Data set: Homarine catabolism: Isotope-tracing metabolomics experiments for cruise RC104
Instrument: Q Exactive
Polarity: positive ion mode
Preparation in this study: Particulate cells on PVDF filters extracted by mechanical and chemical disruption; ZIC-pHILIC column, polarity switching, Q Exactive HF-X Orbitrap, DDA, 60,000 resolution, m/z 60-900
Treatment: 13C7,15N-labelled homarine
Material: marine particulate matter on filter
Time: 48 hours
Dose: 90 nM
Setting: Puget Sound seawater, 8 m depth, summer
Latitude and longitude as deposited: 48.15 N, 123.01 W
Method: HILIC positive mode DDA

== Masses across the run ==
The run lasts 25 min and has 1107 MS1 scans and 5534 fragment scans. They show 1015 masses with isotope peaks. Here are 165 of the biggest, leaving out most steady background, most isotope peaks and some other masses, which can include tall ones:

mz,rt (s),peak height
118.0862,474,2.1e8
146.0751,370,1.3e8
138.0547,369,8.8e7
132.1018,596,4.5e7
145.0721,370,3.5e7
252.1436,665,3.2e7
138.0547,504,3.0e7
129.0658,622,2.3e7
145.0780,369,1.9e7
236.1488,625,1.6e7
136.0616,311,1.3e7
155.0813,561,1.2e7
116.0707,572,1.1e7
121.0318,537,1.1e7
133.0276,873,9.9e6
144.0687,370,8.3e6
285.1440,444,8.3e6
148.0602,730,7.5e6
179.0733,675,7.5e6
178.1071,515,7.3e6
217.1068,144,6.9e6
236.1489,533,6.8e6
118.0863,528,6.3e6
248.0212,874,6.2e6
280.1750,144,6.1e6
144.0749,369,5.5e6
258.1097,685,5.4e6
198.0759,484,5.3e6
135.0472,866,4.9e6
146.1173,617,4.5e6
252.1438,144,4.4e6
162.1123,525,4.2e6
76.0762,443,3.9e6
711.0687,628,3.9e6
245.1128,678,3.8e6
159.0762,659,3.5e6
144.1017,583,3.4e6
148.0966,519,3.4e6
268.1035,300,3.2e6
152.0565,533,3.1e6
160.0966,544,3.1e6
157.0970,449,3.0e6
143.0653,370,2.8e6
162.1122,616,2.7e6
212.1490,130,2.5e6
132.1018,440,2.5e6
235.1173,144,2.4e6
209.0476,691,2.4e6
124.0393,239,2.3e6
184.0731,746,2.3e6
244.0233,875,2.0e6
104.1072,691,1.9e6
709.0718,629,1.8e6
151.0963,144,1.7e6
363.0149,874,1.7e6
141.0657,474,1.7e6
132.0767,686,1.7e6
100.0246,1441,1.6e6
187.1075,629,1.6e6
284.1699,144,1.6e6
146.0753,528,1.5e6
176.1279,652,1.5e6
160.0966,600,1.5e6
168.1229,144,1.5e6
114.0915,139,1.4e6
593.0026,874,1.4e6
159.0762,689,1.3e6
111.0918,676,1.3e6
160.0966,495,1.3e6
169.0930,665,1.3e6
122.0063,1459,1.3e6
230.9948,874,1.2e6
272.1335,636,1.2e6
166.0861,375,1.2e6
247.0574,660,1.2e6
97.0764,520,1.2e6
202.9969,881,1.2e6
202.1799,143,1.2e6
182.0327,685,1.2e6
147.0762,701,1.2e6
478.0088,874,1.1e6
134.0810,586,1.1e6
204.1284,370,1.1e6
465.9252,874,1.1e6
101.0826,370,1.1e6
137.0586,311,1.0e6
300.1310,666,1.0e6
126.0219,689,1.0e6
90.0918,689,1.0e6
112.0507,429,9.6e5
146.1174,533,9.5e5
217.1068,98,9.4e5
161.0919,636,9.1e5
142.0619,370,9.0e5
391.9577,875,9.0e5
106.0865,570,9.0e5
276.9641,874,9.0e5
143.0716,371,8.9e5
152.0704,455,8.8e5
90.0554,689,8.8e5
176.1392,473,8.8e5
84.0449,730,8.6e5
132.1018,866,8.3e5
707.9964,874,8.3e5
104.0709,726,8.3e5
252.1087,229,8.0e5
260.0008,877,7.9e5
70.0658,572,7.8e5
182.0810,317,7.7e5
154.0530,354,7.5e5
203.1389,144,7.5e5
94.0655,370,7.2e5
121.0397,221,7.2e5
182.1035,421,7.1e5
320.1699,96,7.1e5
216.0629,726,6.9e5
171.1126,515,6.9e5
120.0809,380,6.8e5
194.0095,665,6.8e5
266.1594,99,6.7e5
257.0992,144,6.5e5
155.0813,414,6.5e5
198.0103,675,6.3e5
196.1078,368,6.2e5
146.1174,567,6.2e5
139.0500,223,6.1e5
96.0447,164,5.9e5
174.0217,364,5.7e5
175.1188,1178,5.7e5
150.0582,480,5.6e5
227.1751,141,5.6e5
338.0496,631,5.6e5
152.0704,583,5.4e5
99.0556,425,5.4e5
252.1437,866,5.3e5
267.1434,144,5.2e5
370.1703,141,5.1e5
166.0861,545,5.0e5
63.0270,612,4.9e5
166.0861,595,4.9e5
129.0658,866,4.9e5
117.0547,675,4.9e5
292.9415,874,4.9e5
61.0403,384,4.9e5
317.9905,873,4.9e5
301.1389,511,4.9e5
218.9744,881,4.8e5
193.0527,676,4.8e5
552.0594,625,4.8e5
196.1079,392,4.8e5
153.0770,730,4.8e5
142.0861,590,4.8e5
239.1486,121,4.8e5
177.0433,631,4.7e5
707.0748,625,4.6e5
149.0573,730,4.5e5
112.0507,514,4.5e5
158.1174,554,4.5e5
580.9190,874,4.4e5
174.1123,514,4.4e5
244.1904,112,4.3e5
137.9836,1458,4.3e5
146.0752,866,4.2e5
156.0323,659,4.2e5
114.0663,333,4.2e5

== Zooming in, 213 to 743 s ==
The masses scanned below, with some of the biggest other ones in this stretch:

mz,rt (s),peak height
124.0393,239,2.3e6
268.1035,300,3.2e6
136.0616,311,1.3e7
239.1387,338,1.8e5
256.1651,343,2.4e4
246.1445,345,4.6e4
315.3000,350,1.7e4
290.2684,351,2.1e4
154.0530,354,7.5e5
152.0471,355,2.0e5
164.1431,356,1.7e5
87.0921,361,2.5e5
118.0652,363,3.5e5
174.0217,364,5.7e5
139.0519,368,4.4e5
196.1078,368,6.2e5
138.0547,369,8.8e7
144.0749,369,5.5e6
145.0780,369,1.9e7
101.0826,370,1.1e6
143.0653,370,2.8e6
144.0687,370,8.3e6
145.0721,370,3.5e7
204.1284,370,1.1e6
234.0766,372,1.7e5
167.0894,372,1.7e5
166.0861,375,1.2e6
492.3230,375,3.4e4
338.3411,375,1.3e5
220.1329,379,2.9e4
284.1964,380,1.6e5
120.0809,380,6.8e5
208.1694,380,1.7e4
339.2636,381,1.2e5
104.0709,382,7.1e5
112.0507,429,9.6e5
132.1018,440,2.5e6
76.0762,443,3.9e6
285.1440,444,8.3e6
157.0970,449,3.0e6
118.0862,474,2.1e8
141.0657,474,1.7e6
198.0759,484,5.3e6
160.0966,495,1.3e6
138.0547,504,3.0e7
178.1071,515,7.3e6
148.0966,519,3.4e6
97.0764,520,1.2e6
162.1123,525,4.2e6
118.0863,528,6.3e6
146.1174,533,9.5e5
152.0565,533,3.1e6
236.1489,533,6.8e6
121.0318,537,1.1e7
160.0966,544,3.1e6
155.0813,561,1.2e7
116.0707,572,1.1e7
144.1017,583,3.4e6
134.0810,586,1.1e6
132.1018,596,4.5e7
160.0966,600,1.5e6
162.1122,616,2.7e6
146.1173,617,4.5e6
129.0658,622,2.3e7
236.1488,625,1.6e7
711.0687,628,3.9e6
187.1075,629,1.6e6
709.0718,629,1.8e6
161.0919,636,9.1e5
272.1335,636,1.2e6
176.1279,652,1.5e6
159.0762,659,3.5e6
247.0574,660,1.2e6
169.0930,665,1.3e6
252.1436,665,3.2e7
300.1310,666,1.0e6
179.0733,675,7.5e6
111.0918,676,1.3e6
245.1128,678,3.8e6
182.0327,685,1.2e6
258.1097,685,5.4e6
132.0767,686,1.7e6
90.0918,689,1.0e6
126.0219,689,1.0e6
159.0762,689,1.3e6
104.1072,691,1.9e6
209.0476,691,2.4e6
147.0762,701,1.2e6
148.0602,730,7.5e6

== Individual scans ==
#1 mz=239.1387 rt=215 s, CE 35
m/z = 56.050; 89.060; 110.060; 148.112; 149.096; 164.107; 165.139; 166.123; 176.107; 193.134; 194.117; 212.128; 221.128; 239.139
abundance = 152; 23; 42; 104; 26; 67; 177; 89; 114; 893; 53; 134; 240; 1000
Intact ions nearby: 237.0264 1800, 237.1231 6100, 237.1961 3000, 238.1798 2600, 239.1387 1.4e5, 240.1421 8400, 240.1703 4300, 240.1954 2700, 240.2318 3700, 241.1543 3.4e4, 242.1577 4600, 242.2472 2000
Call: Composition C12H19N2O3+; not identified further. Likely class: Carboxylic acids and derivatives.
Peak formulas, by exact mass:
  56.050 C3H6N+ (C9H13NO3 lost)
  110.060 C6H8NO+ (C6H11NO2 lost)
  148.112 C10H14N+ (C2H5NO3 lost)
  164.107 C10H14NO+ (C2H5NO2 lost)
  165.139 C10H17N2+ (C2H2O3 lost)
  166.123 C10H16NO+ (C2H3NO2 lost)
  176.107 C11H14NO+ (CH5NO2 lost)
  193.134 C11H17N2O+ (CH2O2 lost)
  194.117 C11H16NO2+ (CH3NO lost)
  212.128 C11H18NO3+ (HCN lost)
  221.128 C12H17N2O2+ (H2O lost)
  239.139 precursor

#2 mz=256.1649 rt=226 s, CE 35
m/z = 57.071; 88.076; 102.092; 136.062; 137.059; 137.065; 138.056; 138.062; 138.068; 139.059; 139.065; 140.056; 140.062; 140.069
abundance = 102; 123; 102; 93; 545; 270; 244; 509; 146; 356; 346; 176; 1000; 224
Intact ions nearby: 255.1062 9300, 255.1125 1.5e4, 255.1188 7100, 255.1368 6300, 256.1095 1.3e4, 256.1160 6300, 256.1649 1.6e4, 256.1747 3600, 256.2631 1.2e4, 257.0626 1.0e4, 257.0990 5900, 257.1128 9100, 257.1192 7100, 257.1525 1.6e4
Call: Ion formula probably C12H22N3O3+. A better scan would help confirm this. The spectrum may be mixed.
Peak formulas, by exact mass:
  57.071 C4H9+ (C8H13N3O3 lost)
  88.076 C4H10NO+ (C8H12N2O2 lost)
  102.092 C5H12NO+ (C7H10N2O2 lost)
  137.059 C6H7N3O+•
  138.056 C7H8NO2+ (C5H14N2O lost)
  138.068 C8H10O2+•
  140.062 C11H8+•

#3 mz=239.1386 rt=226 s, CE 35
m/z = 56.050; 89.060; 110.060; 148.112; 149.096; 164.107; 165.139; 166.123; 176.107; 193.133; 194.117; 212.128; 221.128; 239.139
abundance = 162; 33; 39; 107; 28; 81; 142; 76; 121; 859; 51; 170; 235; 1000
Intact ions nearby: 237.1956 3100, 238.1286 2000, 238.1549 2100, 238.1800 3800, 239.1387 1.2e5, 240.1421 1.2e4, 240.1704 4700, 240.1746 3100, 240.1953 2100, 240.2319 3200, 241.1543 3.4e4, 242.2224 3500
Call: Composition C12H19N2O3+; not identified further. Likely class: Carboxylic acids and derivatives.
Peak formulas, by exact mass:
  56.050 C3H6N+ (C9H13NO3 lost)
  110.060 C6H8NO+ (C6H11NO2 lost)
  148.112 C10H14N+ (C2H5NO3 lost)
  164.107 C10H14NO+ (C2H5NO2 lost)
  165.139 C10H17N2+ (C2H2O3 lost)
  166.123 C10H16NO+ (C2H3NO2 lost)
  176.107 C11H14NO+ (CH5NO2 lost)
  193.133 C11H17N2O+ (CH2O2 lost)
  194.117 C11H16NO2+ (CH3NO lost)
  212.128 C11H18NO3+ (HCN lost)
  221.128 C12H17N2O2+ (H2O lost)
  239.139 precursor

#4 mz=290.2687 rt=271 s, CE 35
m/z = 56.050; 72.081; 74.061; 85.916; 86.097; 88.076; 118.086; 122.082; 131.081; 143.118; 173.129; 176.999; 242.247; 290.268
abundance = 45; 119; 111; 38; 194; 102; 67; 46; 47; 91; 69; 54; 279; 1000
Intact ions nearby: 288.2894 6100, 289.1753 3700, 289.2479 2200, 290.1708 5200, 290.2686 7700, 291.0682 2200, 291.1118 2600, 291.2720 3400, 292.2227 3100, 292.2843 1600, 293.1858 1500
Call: By mass alone: 122.082 C4H12NO3+, 118.086 C5H12NO2+, 88.076 C4H10NO+, 86.097 C5H12N+, 72.081 C4H10N+.

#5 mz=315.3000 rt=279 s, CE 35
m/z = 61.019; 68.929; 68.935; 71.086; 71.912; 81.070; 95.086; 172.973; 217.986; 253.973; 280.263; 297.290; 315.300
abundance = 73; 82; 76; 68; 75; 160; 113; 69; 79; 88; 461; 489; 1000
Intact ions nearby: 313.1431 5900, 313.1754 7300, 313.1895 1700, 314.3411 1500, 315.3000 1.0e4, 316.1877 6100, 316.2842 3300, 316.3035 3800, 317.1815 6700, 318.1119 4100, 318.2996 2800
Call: Composition C18H39N2O2+; not identified further.

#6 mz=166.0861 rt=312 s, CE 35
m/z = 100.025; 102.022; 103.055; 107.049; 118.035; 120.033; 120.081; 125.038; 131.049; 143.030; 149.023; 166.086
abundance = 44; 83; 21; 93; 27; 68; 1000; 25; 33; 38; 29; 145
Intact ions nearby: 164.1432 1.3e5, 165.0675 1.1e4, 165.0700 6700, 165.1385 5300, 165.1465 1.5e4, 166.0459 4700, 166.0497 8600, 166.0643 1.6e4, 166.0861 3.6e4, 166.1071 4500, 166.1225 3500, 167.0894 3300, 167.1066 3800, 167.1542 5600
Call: C9H12NO2+; most likely C9H11NO2 as [M+H]+. No structure assigned.
Peak formulas, by exact mass:
  107.049 C7H7O+ (C2H5NO lost)
  120.081 C8H10N+ (CH2O2 lost)
  166.086 precursor

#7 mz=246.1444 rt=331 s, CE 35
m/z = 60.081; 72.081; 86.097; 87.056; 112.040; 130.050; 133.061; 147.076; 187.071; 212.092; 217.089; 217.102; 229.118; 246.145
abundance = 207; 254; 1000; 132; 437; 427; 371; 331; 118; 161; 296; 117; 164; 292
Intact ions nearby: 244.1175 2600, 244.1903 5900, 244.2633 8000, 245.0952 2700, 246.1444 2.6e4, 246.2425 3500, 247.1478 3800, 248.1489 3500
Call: C10H20N3O4+; most likely C10H19N3O4 as [M+H]+. No structure assigned. Likely class: Carboxylic acids and derivatives.
Peak formulas, by exact mass:
  60.081 C3H10N+ (C7H10N2O4 lost)
  72.081 C4H10N+ (C6H10N2O4 lost)
  86.097 C5H12N+ (C5H8N2O4 lost)
  87.056 C3H7N2O+ (C7H13NO3 lost)
  112.040 C5H6NO2+ (C5H14N2O2 lost)
  130.050 C5H8NO3+ (C5H12N2O lost)
  133.061 C4H9N2O3+ (C6H11NO lost)
  147.076 C5H11N2O3+ (C5H9NO lost)
  187.071 C7H11N2O4+ (C3H9N lost)
  229.118 C10H17N2O4+ (NH3 lost)
  246.145 precursor

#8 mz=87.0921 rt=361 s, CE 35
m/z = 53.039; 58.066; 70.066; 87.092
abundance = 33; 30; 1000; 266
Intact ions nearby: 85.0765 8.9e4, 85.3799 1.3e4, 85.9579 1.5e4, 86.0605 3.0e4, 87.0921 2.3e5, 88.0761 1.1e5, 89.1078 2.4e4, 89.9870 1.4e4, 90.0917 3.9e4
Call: C4H11N2+; most likely C4H10N2 as [M+H]+. No structure assigned.
Candidates for C4H10N2 [M+H]+, with the chance of each:
  2-methylprop-1-ene-1,1-diamine, CC(C)=C(N)N: 0.11
  1-imino-2-methylpropan-2-amine, CC(C)(N)C=N: 0.04
  but-3-ene-1,1-diamine, C=CCC(N)N: 0.04
  2-(methylideneamino)propan-2-amine, C=NC(C)(C)N: 0.04
  pyrrolidin-3-amine, NC1CCNC1: 0.03
  other: 0.74
Peak formulas, by exact mass:
  70.066 C4H8N+ (NH3 lost)
  87.092 precursor

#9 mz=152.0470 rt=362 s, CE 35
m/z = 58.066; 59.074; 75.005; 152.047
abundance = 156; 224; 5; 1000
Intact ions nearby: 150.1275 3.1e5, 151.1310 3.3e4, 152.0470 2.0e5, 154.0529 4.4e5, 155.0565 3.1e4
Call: Tentatively Caprolactam, OC1=NCCCCC1 (C6H11NO, [M+K]+). Another ion of the same compound would help confirm this.
Peak formulas, by exact mass:
  58.066 C3H8N+ (C3H3KO lost)
  152.047 precursor

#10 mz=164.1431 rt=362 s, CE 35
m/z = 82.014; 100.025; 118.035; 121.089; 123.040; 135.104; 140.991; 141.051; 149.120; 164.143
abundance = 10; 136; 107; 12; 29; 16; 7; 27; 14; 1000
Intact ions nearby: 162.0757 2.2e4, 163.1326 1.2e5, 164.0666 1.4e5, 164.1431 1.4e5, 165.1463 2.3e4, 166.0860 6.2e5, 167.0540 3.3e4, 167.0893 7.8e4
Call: Ion formula probably C11H18N+.

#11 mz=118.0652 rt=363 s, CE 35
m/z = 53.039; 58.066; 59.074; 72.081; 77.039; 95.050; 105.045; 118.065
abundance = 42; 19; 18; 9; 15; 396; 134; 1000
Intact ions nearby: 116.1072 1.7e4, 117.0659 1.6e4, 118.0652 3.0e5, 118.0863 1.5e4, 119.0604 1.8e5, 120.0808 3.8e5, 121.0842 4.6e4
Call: Ion formula probably C8H8N+.

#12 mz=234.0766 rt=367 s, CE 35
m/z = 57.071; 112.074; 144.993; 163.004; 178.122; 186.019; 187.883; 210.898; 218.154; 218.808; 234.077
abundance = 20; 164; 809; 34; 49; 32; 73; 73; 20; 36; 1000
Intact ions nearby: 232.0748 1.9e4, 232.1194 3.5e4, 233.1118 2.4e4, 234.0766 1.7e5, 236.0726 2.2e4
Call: Tentatively C[N+](C)(CCO)CCCS(=O)(=O)[O-] (C7H17NO4S, [M+Na]+). Likely class: Organic sulfonic acids and derivatives.
Candidates for C7H17NO4S [M+Na]+, with the chance of each:
  C[N+](C)(CCO)CCCS(=O)(=O)[O-]: 0.54
  other: 0.46
Peak formulas, by exact mass:
  112.074 C4H11NNaO+ (C3H6O3S lost)
  144.993 C3H6NaO3S+ (C4H11NO lost)
  163.004 C3H8NaO4S+ (C4H9N lost)
  234.077 precursor

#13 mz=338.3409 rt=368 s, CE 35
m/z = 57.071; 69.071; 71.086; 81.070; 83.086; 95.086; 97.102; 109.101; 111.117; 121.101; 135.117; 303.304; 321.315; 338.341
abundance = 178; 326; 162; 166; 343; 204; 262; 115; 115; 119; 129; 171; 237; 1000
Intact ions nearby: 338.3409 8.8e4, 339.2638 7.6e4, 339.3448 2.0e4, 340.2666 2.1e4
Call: C22H44NO+; most likely C22H43NO as [M+H]+. No structure assigned. Likely class: Fatty Acyls.
Peak formulas, by exact mass:
  57.071 C4H9+
  69.071 C5H9+
  71.086 C5H11+
  81.070 C6H9+
  83.086 C6H11+
  95.086 C7H11+
  97.102 C7H13+
  109.101 C8H13+
  111.117 C8H15+
  121.101 C9H13+
  135.117 C10H15+
  303.304 C22H39+ (H2O + NH3 lost)
  338.341 precursor

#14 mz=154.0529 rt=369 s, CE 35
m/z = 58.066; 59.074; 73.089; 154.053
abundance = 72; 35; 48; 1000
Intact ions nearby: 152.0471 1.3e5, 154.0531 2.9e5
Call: Ion formula probably C4H12NO3S+. Likely class: Organic sulfonic acids and derivatives.
Candidates for C4H11NO3S [M+H]+, with the chance of each:
  trimethyl(sulfomethyl)azanium, C[N+](C)(C)CS(=O)(=O)[O-]: 0.34
  other: 0.66
Peak formulas, by exact mass:
  58.066 C3H8N+ (CH4O3S lost)
  154.053 precursor

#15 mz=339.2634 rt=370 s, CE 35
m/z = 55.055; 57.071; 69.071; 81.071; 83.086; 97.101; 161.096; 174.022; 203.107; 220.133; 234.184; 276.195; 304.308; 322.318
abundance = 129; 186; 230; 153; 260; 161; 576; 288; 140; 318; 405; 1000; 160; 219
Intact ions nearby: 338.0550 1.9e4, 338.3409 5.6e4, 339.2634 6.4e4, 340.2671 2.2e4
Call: By mass alone: 97.101 C7H13+, 83.086 C6H11+, 81.071 C6H9+, 69.071 C5H9+.

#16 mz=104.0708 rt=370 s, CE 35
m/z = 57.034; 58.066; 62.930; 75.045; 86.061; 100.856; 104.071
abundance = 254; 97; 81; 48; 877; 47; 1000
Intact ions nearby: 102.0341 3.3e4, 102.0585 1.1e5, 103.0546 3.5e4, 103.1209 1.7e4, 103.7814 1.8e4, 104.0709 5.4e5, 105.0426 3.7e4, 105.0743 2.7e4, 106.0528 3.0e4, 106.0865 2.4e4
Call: [M+H]+ of C4H9NO2, probably 3-aminoisobutanoic acid, CC(CN)C(=O)O.
Candidates for C4H9NO2 [M+H]+, with the chance of each:
  3-aminoisobutanoic acid, CC(CN)C(=O)O: 0.80
  other: 0.20
Peak formulas, by exact mass:
  57.034 C3H5O+ (CH5NO lost)
  58.066 C3H8N+ (CH2O2 lost)
  75.045 C3H7O2+ (CH3N lost)
  86.061 C4H8NO+ (H2O lost)
  104.071 precursor

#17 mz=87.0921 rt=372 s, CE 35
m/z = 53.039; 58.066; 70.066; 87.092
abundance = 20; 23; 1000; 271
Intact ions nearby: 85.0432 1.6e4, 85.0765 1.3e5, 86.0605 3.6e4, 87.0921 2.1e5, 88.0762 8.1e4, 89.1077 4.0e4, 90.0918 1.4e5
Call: C4H11N2+; most likely C4H10N2 as [M+H]+. No structure assigned.
Candidates for C4H10N2 [M+H]+, with the chance of each:
  2-methylprop-1-ene-1,1-diamine, CC(C)=C(N)N: 0.11
  1-imino-2-methylpropan-2-amine, CC(C)(N)C=N: 0.04
  but-3-ene-1,1-diamine, C=CCC(N)N: 0.04
  2-(methylideneamino)propan-2-amine, C=NC(C)(C)N: 0.04
  pyrrolidin-3-amine, NC1CCNC1: 0.03
  other: 0.74
Peak formulas, by exact mass:
  70.066 C4H8N+ (NH3 lost)
  87.092 precursor

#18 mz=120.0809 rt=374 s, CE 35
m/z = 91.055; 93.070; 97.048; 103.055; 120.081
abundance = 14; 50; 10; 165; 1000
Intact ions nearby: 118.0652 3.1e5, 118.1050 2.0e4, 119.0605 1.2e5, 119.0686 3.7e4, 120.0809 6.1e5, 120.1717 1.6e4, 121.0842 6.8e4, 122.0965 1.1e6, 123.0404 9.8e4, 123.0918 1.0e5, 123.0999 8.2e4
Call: Composition C8H10N+; not identified further.
Peak formulas, by exact mass:
  91.055 C7H7+ (CH3N lost)
  93.070 C7H9+ (HCN lost)
  103.055 C8H7+ (NH3 lost)
  120.081 precursor

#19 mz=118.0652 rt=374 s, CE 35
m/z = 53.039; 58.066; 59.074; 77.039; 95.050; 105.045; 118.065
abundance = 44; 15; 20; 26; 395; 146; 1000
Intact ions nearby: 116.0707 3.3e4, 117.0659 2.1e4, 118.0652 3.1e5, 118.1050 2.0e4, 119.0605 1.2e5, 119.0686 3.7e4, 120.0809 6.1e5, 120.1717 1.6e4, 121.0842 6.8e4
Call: Ion formula probably C8H8N+.

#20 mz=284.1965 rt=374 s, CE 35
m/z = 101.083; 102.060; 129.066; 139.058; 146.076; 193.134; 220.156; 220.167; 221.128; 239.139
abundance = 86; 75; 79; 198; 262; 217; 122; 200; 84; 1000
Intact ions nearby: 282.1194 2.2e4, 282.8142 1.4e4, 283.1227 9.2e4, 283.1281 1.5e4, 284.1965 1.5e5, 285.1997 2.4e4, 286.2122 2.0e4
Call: Ion formula probably C14H26N3O3+. A better scan would help confirm this.
Peak formulas, by exact mass:
  129.066 C5H9N2O2+ (C9H17NO lost)
  193.134 C11H17N2O+ (C3H9NO2 lost)
  220.167 C9H22N3O3+ (C5H4 lost)
  239.139 C12H19N2O3+ (C2H7N lost)

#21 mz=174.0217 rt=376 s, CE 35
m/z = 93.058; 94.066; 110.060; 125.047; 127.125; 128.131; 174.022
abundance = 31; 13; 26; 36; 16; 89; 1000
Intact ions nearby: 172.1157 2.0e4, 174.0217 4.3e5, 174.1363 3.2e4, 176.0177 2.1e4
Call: C6H8NO3S+; most likely C6H7NO3S as [M+H]+. No structure assigned.
Candidates for C6H7NO3S [M+H]+, with the chance of each:
  Metanilic acid, Nc1cccc(S(=O)(=O)O)c1: 0.38
  6-methylpyridine-3-sulfonic acid, Cc1ccc(S(=O)(=O)O)cn1: 0.07
  Sulfanilic acid, Nc1ccc(S(=O)(=O)O)cc1: 0.07
  other: 0.48
Peak formulas, by exact mass:
  93.058 C6H7N+•
  94.066 C6H8N+ (SO3 lost)
  110.060 C6H8NO+ (O2S lost)
  125.047 C6H7NO2+•
  174.022 precursor

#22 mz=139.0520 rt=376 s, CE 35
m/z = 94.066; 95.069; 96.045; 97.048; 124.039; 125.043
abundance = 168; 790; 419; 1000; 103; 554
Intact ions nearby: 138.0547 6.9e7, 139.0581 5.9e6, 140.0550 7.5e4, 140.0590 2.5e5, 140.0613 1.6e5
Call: By mass alone: 124.039 C6H6NO2+, 96.045 C5H6NO+. The spectrum may be mixed.

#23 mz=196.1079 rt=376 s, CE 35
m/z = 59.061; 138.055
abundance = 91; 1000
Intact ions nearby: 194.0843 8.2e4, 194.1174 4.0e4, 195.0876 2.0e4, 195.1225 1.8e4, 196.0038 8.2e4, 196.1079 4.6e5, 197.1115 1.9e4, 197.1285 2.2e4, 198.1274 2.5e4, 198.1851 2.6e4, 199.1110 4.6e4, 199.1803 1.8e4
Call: Ion formula probably C9H14N3O2+.
Peak formulas, by exact mass:
  59.061 C2H7N2+ (C7H7NO2 lost)
  138.055 C7H8NO2+ (C2H6N2 lost)

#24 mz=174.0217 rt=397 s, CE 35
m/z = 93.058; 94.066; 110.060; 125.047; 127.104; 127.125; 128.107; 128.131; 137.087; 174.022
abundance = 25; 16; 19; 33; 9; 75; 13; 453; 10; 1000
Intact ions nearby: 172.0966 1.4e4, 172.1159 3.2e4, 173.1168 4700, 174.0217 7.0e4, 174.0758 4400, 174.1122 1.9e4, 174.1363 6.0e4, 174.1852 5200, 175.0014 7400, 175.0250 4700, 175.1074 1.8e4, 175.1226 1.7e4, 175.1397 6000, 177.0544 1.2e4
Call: Ion formula probably C6H8NO3S+. The call may need more than this one scan. The spectrum may be mixed.

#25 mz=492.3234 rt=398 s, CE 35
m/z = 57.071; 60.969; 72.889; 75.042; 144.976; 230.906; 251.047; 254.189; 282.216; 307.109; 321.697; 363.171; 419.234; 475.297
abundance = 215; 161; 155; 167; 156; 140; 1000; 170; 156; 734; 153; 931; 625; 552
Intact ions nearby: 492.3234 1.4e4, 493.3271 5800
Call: C28H47NO4P+; most likely C28H43O4P as [M+NH4]+. No structure assigned. Likely class: Organic phosphoric acids and derivatives.
Candidates for C28H43O4P [M+NH4]+, with the chance of each:
  bis(2,4-ditert-butylphenyl) hydrogen phosphate, CC(C)(C)c1ccc(OP(=O)(O)Oc2ccc(C(C)(C)C)cc2C(C)(C)C)c(C(C)(C)C)c1: 0.49
  bis(2,6-ditert-butylphenyl) hydrogen phosphate, CC(C)(C)c1cccc(C(C)(C)C)c1OP(=O)(O)Oc1c(C(C)(C)C)cccc1C(C)(C)C: 0.03
  CC(C)(C)CC(C)(C)c1ccc(OP(=O)(O)Oc2ccc(C(C)(C)CC(C)(C)C)cc2)cc1: 0.03
  other: 0.45
Peak formulas, by exact mass:
  57.071 C4H9+
  251.047 C12H12O4P+
  254.189 C11H29NO3P+
  307.109 C16H20O4P+ (C12H27N lost)
  475.297 C28H44O4P+ (NH3 lost)

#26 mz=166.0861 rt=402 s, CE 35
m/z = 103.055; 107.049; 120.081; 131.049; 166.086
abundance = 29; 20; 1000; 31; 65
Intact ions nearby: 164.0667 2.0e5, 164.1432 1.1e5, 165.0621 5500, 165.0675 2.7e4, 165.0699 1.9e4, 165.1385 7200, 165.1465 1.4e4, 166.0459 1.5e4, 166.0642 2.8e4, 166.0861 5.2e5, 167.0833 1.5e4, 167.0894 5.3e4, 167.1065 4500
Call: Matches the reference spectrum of Phenylalanine. Formula C9H11NO2, ion [M+H]+, structure NC(Cc1ccccc1)C(=O)O. Compound class: Organic acids and derivatives / Carboxylic acids and derivatives.
Peak formulas, by exact mass:
  103.055 C8H7+ (CH5NO2 lost)
  107.049 C7H7O+ (C2H5NO lost)
  120.081 C8H10N+ (CH2O2 lost)
  131.049 C9H7O+ (H2O + NH3 lost)
  166.086 precursor

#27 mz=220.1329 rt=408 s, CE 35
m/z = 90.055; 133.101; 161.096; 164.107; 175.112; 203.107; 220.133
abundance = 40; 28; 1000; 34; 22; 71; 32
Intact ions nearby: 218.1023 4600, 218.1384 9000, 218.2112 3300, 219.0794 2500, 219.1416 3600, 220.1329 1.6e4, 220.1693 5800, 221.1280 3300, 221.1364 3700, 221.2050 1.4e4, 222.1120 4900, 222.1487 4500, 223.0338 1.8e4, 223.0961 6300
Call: Composition C13H18NO2+; not identified further.
Peak formulas, by exact mass:
  90.055 C3H8NO2+ (C10H10 lost)
  161.096 C11H13O+ (C2H5NO lost)
  203.107 C13H15O2+ (NH3 lost)
  220.133 precursor

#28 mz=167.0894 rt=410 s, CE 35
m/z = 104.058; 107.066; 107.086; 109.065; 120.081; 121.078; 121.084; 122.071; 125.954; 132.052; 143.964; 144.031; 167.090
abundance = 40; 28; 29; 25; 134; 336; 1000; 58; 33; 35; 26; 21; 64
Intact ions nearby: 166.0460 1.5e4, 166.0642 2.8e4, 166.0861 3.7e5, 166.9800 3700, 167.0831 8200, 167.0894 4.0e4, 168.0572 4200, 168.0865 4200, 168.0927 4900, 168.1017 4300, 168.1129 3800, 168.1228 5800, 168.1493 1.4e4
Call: Composition C9H12NO2+; not identified further. What was isolated is the M+1 isotope of that ion.

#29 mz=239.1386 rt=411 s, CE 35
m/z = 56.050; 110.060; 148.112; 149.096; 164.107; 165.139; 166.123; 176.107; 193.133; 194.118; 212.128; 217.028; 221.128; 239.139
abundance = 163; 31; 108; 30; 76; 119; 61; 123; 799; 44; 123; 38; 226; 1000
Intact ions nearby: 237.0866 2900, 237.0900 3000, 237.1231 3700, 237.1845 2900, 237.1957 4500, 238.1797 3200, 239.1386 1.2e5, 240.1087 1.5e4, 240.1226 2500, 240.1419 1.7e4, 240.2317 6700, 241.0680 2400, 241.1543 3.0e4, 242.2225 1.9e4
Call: Composition C12H19N2O3+; not identified further. Likely class: Carboxylic acids and derivatives.
Candidates for C12H18N2O3 [M+H]+, with the chance of each:
  O=C(O)C1C2CNCC(C2)C2CCCC(=O)N21: 0.04
  2-amino-6-(2-formyl-5-methylpyrrol-1-yl)hexanoic acid, Cc1ccc(C=O)n1CCCCC(N)C(=O)O (in silico): 0.04
  O=C(O)C1CC2(CN1)CC1(CCCC1)NC2=O: 0.03
  other: 0.89
Peak formulas, by exact mass:
  56.050 C3H6N+ (C9H13NO3 lost)
  148.112 C10H14N+ (C2H5NO3 lost)
  164.107 C10H14NO+ (C2H5NO2 lost)
  165.139 C10H17N2+ (C2H2O3 lost)
  166.123 C10H16NO+ (C2H3NO2 lost)
  176.107 C11H14NO+ (CH5NO2 lost)
  193.133 C11H17N2O+ (CH2O2 lost)
  194.118 C11H16NO2+ (CH3NO lost)
  212.128 C11H18NO3+ (HCN lost)
  221.128 C12H17N2O2+ (H2O lost)
  239.139 precursor

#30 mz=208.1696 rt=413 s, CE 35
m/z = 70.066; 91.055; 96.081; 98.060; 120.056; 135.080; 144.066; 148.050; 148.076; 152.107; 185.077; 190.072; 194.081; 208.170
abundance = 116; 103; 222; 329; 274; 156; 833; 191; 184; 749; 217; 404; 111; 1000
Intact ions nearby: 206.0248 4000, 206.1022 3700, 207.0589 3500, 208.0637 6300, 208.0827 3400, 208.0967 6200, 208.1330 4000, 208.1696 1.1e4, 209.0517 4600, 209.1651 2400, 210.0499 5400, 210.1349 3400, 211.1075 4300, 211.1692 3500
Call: C13H22NO+; most likely C13H21NO as [M+H]+. No structure assigned. The spectrum may be mixed.

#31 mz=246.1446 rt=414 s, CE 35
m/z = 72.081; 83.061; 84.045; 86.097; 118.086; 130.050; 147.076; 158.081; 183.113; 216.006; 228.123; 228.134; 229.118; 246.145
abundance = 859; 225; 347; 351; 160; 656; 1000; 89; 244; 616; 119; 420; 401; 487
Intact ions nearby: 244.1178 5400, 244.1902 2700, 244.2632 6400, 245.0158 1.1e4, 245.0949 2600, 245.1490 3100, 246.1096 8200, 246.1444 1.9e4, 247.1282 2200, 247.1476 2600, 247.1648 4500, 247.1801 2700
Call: Tentatively H-Val-Gln-OH, CC(C)C(N)C(=O)NC(CCC(N)=O)C(=O)O or a related isomer (C10H19N3O4, [M+H]+). Likely class: Carboxylic acids and derivatives.
Peak formulas, by exact mass:
  72.081 C4H10N+ (C6H10N2O4 lost)
  83.061 C4H7N2+ (C6H13NO4 lost)
  84.045 C4H6NO+ (C6H14N2O3 lost)
  86.097 C5H12N+ (C5H8N2O4 lost)
  118.086 C5H12NO2+ (C5H8N2O2 lost)
  130.050 C5H8NO3+ (C5H12N2O lost)
  147.076 C5H11N2O3+ (C5H9NO lost)
  158.081 C7H12NO3+ (C3H8N2O lost)
  183.113 C9H15N2O2+ (CH5NO2 lost)
  228.134 C10H18N3O3+ (H2O lost)
  229.118 C10H17N2O4+ (NH3 lost)
  246.145 precursor

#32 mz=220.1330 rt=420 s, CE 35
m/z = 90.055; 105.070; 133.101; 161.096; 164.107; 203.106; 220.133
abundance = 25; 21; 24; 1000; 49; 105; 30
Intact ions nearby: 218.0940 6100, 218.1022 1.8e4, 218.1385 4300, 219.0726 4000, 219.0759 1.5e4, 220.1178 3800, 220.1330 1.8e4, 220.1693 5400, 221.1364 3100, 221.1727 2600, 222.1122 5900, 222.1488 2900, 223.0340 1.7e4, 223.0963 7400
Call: Composition C13H18NO2+; not identified further.
Peak formulas, by exact mass:
  161.096 C11H13O+ (C2H5NO lost)
  164.107 C10H14NO+ (C3H4O lost)
  203.106 C13H15O2+ (NH3 lost)
  220.133 precursor

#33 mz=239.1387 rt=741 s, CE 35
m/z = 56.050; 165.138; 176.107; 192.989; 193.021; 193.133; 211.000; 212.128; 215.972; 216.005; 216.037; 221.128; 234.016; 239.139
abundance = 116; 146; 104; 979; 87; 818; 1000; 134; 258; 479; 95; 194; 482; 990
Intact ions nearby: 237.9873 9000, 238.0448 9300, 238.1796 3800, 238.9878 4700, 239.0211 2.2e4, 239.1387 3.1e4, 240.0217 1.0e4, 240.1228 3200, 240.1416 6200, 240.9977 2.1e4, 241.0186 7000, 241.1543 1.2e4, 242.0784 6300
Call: Ion formula probably C12H19N2O3+. Some main peaks are unassigned, so the spectrum may be mixed.

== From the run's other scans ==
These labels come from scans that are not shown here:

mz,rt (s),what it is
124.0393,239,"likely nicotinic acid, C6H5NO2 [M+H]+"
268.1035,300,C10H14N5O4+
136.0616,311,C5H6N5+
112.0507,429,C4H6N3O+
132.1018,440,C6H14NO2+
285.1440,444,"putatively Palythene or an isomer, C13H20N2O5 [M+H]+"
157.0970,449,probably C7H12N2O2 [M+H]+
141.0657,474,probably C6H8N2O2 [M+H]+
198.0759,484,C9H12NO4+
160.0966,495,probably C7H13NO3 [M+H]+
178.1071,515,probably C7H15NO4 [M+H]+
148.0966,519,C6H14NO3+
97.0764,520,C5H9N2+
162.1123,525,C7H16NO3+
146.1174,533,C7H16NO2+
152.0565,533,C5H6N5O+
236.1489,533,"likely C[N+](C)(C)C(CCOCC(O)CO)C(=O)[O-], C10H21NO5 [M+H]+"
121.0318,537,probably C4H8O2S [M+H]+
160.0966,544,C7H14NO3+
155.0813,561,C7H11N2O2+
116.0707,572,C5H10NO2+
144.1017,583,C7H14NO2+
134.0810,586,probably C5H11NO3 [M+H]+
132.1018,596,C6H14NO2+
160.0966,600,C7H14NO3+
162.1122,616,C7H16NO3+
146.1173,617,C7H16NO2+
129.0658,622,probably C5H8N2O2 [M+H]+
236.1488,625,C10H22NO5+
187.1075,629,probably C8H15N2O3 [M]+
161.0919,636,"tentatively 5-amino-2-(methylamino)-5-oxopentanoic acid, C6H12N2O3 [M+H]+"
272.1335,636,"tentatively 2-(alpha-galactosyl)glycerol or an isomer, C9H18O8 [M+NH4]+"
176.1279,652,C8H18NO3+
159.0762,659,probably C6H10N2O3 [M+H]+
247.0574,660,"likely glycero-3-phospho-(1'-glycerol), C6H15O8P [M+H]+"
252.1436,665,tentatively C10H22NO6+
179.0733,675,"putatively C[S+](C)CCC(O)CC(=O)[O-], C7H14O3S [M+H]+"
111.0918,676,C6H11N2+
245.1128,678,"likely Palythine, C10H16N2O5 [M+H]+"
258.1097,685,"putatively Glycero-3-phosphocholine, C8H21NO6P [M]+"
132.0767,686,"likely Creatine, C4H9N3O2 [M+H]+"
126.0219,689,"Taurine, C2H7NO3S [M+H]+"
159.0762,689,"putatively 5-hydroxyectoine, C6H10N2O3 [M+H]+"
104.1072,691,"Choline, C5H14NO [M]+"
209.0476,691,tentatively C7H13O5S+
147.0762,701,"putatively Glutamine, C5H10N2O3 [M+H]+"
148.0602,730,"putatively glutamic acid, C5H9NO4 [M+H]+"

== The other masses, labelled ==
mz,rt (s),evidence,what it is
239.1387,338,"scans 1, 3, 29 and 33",C12H19N2O3+
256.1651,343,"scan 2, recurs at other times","tentatively C12H22N3O3+ (the spectrum may be mixed) (perhaps background, or a peak's tail)"
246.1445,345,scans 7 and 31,"tentatively H-Val-Gln-OH or an isomer, C10H19N3O4 [M+H]+"
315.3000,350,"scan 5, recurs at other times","probably C18H39N2O2+ (perhaps background, or a peak's tail)"
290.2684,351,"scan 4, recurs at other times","unknown (perhaps background, or a peak's tail)"
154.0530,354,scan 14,tentatively C4H12NO3S+
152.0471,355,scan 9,"tentatively Caprolactam, C6H11NO [M+K]+, usually a lab contaminant"
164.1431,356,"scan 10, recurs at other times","tentatively C11H18N+ (perhaps background, or a peak's tail)"
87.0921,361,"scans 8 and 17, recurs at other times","probably C4H10N2 [M+H]+ (perhaps background, or a peak's tail)"
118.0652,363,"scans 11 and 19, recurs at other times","tentatively C8H8N+ (perhaps background, or a peak's tail)"
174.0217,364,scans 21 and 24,probably C6H7NO3S [M+H]+
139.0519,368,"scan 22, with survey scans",probably an isotope peak of 138.0547
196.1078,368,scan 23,tentatively C9H14N3O2+
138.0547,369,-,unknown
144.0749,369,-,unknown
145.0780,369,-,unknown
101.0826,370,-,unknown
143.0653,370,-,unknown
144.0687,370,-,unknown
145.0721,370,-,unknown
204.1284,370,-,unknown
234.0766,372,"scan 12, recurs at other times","tentatively C[N+](C)(CCO)CCCS(=O)(=O)[O-], C7H17NO4S [M+Na]+, usually a lab contaminant (perhaps background, or a peak's tail)"
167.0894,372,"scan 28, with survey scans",probably an isotope peak of 166.0861
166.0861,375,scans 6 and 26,"putatively Phenylalanine, C9H11NO2 [M+H]+"
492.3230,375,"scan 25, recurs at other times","probably C28H43O4P [M+NH4]+ (perhaps background, or a peak's tail)"
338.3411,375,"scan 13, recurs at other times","probably C22H43NO [M+H]+ (perhaps background, or a peak's tail)"
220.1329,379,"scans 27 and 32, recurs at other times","C13H18NO2+ (perhaps background, or a peak's tail)"
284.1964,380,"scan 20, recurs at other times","tentatively C14H26N3O3+ (perhaps background, or a peak's tail)"
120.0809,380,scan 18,C8H10N+
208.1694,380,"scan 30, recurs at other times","probably C13H21NO [M+H]+ (the spectrum may be mixed) (perhaps background, or a peak's tail)"
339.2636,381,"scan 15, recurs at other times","unknown (perhaps background, or a peak's tail)"
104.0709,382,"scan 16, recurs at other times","likely 3-aminoisobutanoic acid, C4H9NO2 [M+H]+ (perhaps background, or a peak's tail)"
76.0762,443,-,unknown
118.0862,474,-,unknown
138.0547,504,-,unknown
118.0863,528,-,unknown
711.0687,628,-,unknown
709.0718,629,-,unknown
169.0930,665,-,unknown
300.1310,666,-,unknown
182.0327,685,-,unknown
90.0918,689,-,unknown